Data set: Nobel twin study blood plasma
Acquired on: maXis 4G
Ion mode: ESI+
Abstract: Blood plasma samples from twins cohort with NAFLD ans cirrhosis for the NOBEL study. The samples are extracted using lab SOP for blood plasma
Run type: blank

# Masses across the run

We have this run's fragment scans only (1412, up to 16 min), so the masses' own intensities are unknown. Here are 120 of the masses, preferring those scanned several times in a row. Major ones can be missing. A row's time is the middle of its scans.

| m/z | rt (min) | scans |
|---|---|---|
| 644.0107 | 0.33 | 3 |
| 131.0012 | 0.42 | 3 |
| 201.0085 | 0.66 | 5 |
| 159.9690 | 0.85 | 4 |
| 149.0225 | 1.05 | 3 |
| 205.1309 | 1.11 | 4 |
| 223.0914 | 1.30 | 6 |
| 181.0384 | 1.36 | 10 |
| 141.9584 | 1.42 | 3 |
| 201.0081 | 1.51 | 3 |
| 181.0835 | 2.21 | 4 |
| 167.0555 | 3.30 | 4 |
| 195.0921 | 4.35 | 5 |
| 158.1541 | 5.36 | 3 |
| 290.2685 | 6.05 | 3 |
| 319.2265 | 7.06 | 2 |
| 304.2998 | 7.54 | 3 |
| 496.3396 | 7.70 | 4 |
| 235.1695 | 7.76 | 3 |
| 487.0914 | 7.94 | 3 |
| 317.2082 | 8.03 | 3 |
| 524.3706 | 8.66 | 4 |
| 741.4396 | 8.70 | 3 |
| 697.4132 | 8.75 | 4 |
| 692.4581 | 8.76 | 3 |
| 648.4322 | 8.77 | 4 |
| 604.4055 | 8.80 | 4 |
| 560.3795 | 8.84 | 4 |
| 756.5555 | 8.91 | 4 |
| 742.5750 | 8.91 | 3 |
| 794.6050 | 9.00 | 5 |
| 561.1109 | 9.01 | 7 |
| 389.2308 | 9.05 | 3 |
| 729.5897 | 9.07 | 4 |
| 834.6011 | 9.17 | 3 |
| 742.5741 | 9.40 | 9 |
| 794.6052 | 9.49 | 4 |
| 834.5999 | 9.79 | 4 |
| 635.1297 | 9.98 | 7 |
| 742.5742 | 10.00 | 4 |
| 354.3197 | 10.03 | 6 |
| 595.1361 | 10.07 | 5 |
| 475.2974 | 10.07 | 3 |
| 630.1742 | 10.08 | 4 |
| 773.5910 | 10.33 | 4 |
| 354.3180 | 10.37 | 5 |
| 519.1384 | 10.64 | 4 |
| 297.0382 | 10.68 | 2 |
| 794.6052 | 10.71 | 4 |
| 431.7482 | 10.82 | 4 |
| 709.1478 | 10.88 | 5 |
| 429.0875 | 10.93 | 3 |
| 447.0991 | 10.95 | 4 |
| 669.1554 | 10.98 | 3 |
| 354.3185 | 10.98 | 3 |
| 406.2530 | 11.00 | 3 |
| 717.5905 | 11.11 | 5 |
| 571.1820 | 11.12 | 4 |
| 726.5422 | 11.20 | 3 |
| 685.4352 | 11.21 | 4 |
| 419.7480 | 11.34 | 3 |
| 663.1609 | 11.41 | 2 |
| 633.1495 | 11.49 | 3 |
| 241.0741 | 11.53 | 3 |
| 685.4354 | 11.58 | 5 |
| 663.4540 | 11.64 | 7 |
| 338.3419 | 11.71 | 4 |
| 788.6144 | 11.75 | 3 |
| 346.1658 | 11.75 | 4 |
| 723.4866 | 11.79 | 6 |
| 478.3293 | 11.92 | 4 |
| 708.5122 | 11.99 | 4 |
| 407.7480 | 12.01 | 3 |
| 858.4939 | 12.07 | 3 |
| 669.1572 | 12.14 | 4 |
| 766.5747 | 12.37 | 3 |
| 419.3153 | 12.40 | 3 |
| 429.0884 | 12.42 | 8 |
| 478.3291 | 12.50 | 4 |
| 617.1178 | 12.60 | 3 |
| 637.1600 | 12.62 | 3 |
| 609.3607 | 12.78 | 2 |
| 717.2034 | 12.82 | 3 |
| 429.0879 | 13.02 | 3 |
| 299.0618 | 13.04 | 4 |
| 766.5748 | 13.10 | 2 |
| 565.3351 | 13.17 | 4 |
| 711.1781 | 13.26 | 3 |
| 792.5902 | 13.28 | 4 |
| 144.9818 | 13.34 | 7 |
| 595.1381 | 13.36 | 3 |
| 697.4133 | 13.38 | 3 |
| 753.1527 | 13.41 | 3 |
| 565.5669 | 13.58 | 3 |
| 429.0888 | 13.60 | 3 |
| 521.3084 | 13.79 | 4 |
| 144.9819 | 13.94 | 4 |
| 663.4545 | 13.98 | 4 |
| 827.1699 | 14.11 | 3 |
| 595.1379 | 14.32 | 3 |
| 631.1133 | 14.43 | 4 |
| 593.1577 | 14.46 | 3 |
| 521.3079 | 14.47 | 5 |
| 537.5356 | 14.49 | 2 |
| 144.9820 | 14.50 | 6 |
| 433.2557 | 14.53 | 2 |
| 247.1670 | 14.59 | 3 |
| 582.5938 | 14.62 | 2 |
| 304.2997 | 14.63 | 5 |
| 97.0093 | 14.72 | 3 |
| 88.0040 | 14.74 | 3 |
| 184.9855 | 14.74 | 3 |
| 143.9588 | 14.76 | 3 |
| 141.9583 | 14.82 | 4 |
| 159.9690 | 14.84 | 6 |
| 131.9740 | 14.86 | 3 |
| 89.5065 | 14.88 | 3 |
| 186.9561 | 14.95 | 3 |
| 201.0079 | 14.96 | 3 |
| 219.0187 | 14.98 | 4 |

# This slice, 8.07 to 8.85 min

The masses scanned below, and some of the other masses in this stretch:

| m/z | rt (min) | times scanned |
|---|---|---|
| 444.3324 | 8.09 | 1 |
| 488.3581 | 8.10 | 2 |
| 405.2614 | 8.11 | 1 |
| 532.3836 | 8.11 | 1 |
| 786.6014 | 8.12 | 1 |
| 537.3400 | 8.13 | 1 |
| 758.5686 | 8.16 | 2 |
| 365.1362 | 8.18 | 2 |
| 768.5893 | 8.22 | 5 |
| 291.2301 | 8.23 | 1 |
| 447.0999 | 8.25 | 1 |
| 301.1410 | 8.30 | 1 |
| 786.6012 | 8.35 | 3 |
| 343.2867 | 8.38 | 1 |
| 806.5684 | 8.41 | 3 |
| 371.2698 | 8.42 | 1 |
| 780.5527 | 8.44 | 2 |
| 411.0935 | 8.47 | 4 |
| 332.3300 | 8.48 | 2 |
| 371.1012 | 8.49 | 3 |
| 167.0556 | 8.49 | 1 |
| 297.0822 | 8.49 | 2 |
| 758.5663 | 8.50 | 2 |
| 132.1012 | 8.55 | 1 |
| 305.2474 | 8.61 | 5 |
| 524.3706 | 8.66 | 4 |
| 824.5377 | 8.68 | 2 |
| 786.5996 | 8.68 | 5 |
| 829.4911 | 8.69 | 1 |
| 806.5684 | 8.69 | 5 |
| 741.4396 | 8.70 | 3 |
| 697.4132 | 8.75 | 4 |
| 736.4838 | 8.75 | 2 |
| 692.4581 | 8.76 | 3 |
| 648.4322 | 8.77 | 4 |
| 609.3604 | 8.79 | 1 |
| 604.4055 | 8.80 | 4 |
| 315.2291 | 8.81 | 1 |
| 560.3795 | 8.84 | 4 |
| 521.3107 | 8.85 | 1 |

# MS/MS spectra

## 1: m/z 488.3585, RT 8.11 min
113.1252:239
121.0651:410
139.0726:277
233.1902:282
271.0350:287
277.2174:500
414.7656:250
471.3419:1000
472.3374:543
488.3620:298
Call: Ion formula C26H50NO7+; adduct and structure open. A better scan would help confirm this.

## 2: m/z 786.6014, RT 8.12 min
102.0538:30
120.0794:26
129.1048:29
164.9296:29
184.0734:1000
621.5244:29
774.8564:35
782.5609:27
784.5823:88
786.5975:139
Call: Fragments are those of a phosphatidylcholine. Mass fits PC 36:2, C44H84NO8P, as [M+H]+.
Annotated peaks:
  786.5975 C44H85NO8P+ precursor
  184.0734 C5H15NO4P+

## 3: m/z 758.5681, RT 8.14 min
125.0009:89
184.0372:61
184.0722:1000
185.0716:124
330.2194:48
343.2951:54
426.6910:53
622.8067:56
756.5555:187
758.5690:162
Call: phosphatidylcholine; PC 34:2; C42H80NO8P; [M+H]+. Only the total of carbons and double bonds is known.
Annotated peaks:
  758.5690 C42H81NO8P+ precursor
  330.2194 C17H33NO3P+
  184.0372 C4H11NO5P+

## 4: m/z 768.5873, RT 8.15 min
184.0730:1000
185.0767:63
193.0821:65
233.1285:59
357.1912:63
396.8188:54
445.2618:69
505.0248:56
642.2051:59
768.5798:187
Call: Level 3: PC O-36:4 | C44H82NO7P | [M+H]+.
Annotated peaks:
  184.0730 C5H15NO4P+

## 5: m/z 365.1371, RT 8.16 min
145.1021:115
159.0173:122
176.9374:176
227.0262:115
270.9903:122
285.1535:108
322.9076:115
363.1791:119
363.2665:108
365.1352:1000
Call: Ion formula C20H22NaO5+; adduct and structure open. Another ion of the same compound would help confirm this.

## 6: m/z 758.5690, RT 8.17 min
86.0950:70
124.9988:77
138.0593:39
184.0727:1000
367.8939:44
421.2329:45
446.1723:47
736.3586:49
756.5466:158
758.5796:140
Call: Ion C42H81NO8P+, likely [M+H]+ of C42H80NO8P; structure open.
Annotated peaks:
  421.2329 C20H38O7P+
  184.0727 C5H15NO4P+
  124.9988 C2H6O4P+

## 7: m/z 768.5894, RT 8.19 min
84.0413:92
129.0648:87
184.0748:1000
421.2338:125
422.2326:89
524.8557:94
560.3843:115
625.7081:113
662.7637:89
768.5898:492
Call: Lipid: PC O-36:4 (C44H82NO7P, [M+H]+). Sum composition; the individual chains are not resolved.
Annotated peaks:
  768.5898 C44H83NO7P+ precursor
  421.2338 C20H38O7P+
  184.0748 C12H10NO+

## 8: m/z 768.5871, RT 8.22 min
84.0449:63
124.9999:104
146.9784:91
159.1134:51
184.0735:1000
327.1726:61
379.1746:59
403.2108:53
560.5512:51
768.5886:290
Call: Probably PC O-36:4, C44H82NO7P, as [M+H]+.
Annotated peaks:
  768.5886 C44H83NO7P+ precursor
  184.0735 C5H15NO4P+
  124.9999 C2H6O4P+
  84.0449 C4H6NO+

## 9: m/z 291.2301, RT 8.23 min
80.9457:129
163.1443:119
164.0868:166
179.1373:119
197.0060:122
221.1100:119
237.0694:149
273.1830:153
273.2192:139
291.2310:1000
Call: Best ion formula, uncertain: C19H31O2+. A better scan would help confirm this.

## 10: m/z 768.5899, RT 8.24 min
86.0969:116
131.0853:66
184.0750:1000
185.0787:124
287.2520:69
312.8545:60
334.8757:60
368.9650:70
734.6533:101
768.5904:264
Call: Ion C44H83NO7P+, likely [M+H]+ of C44H82NO7P; structure open.
Annotated peaks:
  768.5904 C44H83NO7P+ precursor
  184.0750 C12H10NO+
  131.0853 C10H11+
  86.0969 C5H12N+

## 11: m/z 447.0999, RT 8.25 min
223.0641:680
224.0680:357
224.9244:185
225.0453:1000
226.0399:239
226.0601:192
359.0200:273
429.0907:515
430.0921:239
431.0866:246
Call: Neutral losses: H2O to 429.0907. No formula scored well. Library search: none.

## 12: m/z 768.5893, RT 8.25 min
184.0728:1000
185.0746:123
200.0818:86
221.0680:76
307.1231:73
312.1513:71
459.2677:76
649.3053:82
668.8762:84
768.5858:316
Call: ether phosphatidylcholine; PC O-36:4; C44H82NO7P; [M+H]+. Only the total of carbons and double bonds is known.
Annotated peaks:
  768.5858 C44H83NO7P+ precursor
  184.0728 C5H15NO4P+

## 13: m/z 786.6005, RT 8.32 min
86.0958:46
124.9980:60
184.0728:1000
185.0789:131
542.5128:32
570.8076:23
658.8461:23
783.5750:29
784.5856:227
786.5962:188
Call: [M+H]+ of PC 36:2, C44H84NO8P (rule-based lipid annotation). Only the total of carbons and double bonds is known.
Annotated peaks:
  786.5962 C44H85NO8P+ precursor
  184.0728 C5H15NO4P+
  86.0958 C5H12N+

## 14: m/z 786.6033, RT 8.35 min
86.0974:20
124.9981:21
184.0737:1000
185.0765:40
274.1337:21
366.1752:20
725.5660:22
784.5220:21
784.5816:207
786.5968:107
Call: phosphatidylcholine; PC 36:2; C44H84NO8P; [M+H]+. Sum composition; the individual chains are not resolved.
Annotated peaks:
  786.5968 C44H85NO8P+ precursor
  184.0737 C5H15NO4P+

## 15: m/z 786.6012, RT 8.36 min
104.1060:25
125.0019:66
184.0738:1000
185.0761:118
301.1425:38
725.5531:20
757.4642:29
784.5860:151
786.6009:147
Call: Fragments are those of a phosphatidylcholine. Mass fits PC 36:2, C44H84NO8P, as [M+H]+. Sum composition; the individual chains are not resolved.
Annotated peaks:
  786.6009 C44H85NO8P+ precursor
  184.0738 C5H15NO4P+

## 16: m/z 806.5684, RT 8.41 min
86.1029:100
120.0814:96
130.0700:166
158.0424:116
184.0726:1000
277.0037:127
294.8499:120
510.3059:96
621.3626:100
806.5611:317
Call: PC 38:6, C46H80NO8P, [M+H]+; phosphatidylcholine by its class-specific fragments.
Annotated peaks:
  806.5611 C46H81NO8P+ precursor
  184.0726 C5H15NO4P+
  120.0814 C8H10N+

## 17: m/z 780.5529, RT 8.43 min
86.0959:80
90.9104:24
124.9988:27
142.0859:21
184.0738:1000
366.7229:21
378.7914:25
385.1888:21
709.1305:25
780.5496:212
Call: PC 36:5, C44H78NO8P, [M+H]+; phosphatidylcholine by its class-specific fragments. Sum composition; the individual chains are not resolved.
Annotated peaks:
  780.5496 C44H79NO8P+ precursor
  184.0738 C5H15NO4P+
  86.0959 C5H12N+

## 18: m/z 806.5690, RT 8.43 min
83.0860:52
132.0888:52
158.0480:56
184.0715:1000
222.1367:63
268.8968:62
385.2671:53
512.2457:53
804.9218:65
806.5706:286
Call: Ion formula C46H81NO8P+; adduct and structure open.

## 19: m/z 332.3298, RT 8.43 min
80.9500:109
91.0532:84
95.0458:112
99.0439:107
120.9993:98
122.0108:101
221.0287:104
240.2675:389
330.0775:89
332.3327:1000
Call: Tentatively Benzyl-dimethyl-tetradecylammonium, CCCCCCCCCCCCCC[N+](C)(C)Cc1ccccc1 or a related isomer (C23H42N, [M]+).

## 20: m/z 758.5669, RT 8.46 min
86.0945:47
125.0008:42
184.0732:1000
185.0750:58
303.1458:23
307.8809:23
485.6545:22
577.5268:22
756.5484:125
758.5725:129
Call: phosphatidylcholine; PC 34:2; C42H80NO8P; [M+H]+. Only the total of carbons and double bonds is known.
Annotated peaks:
  758.5725 C42H81NO8P+ precursor
  184.0732 C5H15NO4P+

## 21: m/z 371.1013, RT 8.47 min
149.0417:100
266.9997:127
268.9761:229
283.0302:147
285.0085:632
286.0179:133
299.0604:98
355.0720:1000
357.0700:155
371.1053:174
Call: No formula scored well. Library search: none.

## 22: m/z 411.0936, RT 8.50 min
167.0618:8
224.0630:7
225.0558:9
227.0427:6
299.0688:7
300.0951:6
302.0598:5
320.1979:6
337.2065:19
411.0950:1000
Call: Best ion formula, uncertain: C20H15F3N2NaO3+. Another ion of the same compound would help confirm this.

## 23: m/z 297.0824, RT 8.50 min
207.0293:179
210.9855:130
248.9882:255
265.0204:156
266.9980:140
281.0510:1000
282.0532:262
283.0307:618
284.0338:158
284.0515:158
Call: No formula scored well. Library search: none.

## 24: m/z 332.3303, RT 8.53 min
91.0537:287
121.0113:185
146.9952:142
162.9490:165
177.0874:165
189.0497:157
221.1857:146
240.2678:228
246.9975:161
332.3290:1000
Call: [M]+ of C23H42N; probably Benzyl-dimethyl-tetradecylammonium, CCCCCCCCCCCCCC[N+](C)(C)Cc1ccccc1 or a near isomer. Much of the strong signal is not assigned to this ion.

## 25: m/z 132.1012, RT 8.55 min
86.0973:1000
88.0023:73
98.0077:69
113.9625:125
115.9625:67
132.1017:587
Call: Ion C6H14NO2+, likely [M+H]+ of C6H13NO2; structure open. A better scan would help confirm this.
Ranked candidates for C6H13NO2 [M+H]+:
  Leucine, CC(C)CC(N)C(=O)O (27%)
  other (73%)
Annotated peaks:
  132.1017 C6H14NO2+ precursor
  86.0973 C5H12N+ loss of CH2O2

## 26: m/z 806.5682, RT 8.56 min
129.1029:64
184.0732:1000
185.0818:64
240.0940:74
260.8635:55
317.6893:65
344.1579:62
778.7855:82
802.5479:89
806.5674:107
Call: Probably PC 38:6, C46H80NO8P, as [M+H]+.
Annotated peaks:
  806.5674 C46H81NO8P+ precursor
  184.0732 C5H15NO4P+

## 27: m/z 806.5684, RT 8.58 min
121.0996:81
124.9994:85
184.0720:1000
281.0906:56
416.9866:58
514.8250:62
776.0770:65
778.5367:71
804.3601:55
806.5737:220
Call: Ion formula C46H81NO8P+; adduct and structure open.
Annotated peaks:
  806.5737 C46H81NO8P+ precursor
  778.5367 C44H77NO8P+ loss of C2H4
  124.9994 C2H6O4P+

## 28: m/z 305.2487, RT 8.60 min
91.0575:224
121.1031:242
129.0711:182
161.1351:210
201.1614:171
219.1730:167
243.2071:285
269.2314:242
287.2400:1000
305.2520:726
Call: No formula scored well. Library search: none.

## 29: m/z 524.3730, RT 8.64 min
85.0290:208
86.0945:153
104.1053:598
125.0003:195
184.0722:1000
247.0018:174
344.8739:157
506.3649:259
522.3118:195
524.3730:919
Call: Ion formula C26H55NO7P+; adduct and structure open.

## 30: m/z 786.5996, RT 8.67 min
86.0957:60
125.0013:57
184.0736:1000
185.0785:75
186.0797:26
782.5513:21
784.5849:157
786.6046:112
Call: Level 3: PC 36:2 | C44H84NO8P | [M+H]+. Only the total of carbons and double bonds is known.
Annotated peaks:
  786.6046 C44H85NO8P+ precursor
  184.0736 C5H15NO4P+
  86.0957 C5H12N+

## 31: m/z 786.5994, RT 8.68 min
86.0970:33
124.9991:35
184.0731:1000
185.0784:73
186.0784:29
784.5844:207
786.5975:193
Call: Level 3: PC 36:2 | C44H84NO8P | [M+H]+. Only the total of carbons and double bonds is known.
Annotated peaks:
  786.5975 C44H85NO8P+ precursor
  184.0731 C5H15NO4P+

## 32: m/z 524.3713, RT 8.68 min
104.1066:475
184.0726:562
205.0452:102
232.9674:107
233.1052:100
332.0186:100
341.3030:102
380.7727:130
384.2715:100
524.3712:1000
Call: Level 3: LPC 18:0 | C26H54NO7P | [M+H]+. The spectrum gives chain length, not branching or attachment site.
Annotated peaks:
  524.3712 C26H55NO7P+ precursor
  184.0726 C5H15NO4P+
  104.1066 C5H14NO+

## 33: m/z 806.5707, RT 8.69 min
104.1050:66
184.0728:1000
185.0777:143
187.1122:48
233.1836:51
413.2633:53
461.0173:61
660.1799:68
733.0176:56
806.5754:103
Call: PC 38:6, C46H80NO8P, [M+H]+; phosphatidylcholine by its class-specific fragments. Only the total of carbons and double bonds is known.
Annotated peaks:
  806.5754 C46H81NO8P+ precursor
  187.1122 C13H15O+
  184.0728 C5H15NO4P+

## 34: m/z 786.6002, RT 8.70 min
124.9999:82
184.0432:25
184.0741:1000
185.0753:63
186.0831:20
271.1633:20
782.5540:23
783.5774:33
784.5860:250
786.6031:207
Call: Level 3: PC 36:2 | C44H84NO8P | [M+H]+. Sum composition; the individual chains are not resolved.
Annotated peaks:
  786.6031 C44H85NO8P+ precursor
  184.0741 C5H15NO4P+
  124.9999 C2H6O4P+

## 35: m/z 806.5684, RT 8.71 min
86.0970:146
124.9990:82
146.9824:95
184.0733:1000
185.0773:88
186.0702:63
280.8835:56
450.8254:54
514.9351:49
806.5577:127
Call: Probably PC 38:6, C46H80NO8P, as [M+H]+.
Annotated peaks:
  184.0733 C5H15NO4P+
  124.9990 C2H6O4P+
  86.0970 C5H12N+

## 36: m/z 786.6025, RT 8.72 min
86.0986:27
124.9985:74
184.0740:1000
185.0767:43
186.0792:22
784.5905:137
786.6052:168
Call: Fragments are those of a phosphatidylcholine. Mass fits PC 36:2, C44H84NO8P, as [M+H]+.
Annotated peaks:
  786.6052 C44H85NO8P+ precursor
  184.0740 C5H15NO4P+

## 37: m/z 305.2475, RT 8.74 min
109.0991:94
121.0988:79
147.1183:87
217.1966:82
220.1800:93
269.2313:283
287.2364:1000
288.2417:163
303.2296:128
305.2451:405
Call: Ion formula C20H33O2+; adduct and structure open.
Annotated peaks:
  305.2451 C20H33O2+ precursor
  287.2364 C20H31O+ loss of H2O

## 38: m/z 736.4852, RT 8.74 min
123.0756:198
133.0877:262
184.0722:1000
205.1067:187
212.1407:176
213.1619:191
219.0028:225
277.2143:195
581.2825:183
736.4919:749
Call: No formula scored well. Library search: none.

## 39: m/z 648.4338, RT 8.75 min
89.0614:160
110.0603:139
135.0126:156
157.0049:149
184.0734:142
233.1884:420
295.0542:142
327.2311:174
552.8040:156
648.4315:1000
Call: No formula scored well. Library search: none.

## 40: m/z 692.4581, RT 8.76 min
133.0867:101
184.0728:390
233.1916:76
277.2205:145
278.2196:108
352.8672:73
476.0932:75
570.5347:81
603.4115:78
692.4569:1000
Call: No formula scored well. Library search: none.

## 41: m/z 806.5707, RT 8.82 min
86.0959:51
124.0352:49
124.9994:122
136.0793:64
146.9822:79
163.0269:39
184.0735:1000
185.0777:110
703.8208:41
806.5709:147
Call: Probably PC 38:6, C46H80NO8P, as [M+H]+.
Annotated peaks:
  806.5709 C46H81NO8P+ precursor
  184.0735 C5H15NO4P+
  124.9994 C2H6O4P+
  86.0959 C5H12N+

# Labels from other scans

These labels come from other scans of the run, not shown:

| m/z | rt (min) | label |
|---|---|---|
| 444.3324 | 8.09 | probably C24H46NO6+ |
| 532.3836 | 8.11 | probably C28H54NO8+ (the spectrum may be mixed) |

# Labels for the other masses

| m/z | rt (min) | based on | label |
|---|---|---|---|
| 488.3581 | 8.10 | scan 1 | probably C26H50NO7+ |
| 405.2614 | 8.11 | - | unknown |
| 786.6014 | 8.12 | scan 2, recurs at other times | PC 36:2, C44H84NO8P [M+H]+ (perhaps background, or a peak's tail) |
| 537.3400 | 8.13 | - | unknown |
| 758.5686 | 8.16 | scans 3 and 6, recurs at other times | PC 34:2, C42H80NO8P [M+H]+ (perhaps background, or a peak's tail) |
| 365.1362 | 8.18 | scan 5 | probably C20H22NaO5+ |
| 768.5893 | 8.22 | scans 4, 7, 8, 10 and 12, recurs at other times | PC O-36:4, C44H82NO7P [M+H]+ (perhaps background, or a peak's tail) |
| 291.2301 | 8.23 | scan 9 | tentatively C19H31O2+ |
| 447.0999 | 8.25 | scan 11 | unknown |
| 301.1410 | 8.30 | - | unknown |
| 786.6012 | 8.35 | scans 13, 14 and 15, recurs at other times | PC 36:2, C44H84NO8P [M+H]+ (perhaps background, or a peak's tail) |
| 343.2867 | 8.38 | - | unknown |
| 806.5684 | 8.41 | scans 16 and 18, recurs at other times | PC 38:6, C46H80NO8P [M+H]+ (perhaps background, or a peak's tail) |
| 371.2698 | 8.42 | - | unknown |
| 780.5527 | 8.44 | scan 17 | PC 36:5, C44H78NO8P [M+H]+ |
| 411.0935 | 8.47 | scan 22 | tentatively C20H15F3N2NaO3+ |
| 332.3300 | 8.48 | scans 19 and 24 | likely Benzyl-dimethyl-tetradecylammonium or an isomer, C23H42N [M]+ (the spectrum may be mixed), usually a lab contaminant |
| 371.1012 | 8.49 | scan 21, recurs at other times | unknown (perhaps background, or a peak's tail) |
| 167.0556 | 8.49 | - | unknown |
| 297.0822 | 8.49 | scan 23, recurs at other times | unknown (perhaps background, or a peak's tail) |
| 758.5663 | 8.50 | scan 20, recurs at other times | PC 34:2, C42H80NO8P [M+H]+ (perhaps background, or a peak's tail) |
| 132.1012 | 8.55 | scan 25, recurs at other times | probably C6H13NO2 [M+H]+ (perhaps background, or a peak's tail) |
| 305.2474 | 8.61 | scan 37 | C20H33O2+ |
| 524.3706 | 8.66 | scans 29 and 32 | LPC 18:0, C26H54NO7P [M+H]+ |
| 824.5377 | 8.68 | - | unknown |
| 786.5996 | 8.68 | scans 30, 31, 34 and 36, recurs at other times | PC 36:2, C44H84NO8P [M+H]+ (perhaps background, or a peak's tail) |
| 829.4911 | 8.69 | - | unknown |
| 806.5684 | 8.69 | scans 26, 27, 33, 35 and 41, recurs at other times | likely PC 38:6, C46H80NO8P [M+H]+ (perhaps background, or a peak's tail) |
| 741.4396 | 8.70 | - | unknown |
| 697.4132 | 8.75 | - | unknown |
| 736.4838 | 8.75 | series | likely a PEG-type polymer or detergent, in a series 44.026 Da apart in neutral mass |
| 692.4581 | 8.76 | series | likely a PEG-type polymer or detergent, in a series 44.026 Da apart in neutral mass |
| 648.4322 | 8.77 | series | likely a PEG-type polymer or detergent, in a series 44.026 Da apart in neutral mass |
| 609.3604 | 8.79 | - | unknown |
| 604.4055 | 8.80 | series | likely a PEG-type polymer or detergent, in a series 44.026 Da apart in neutral mass |
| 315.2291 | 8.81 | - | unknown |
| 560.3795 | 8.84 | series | likely a PEG-type polymer or detergent, in a series 44.026 Da apart in neutral mass |
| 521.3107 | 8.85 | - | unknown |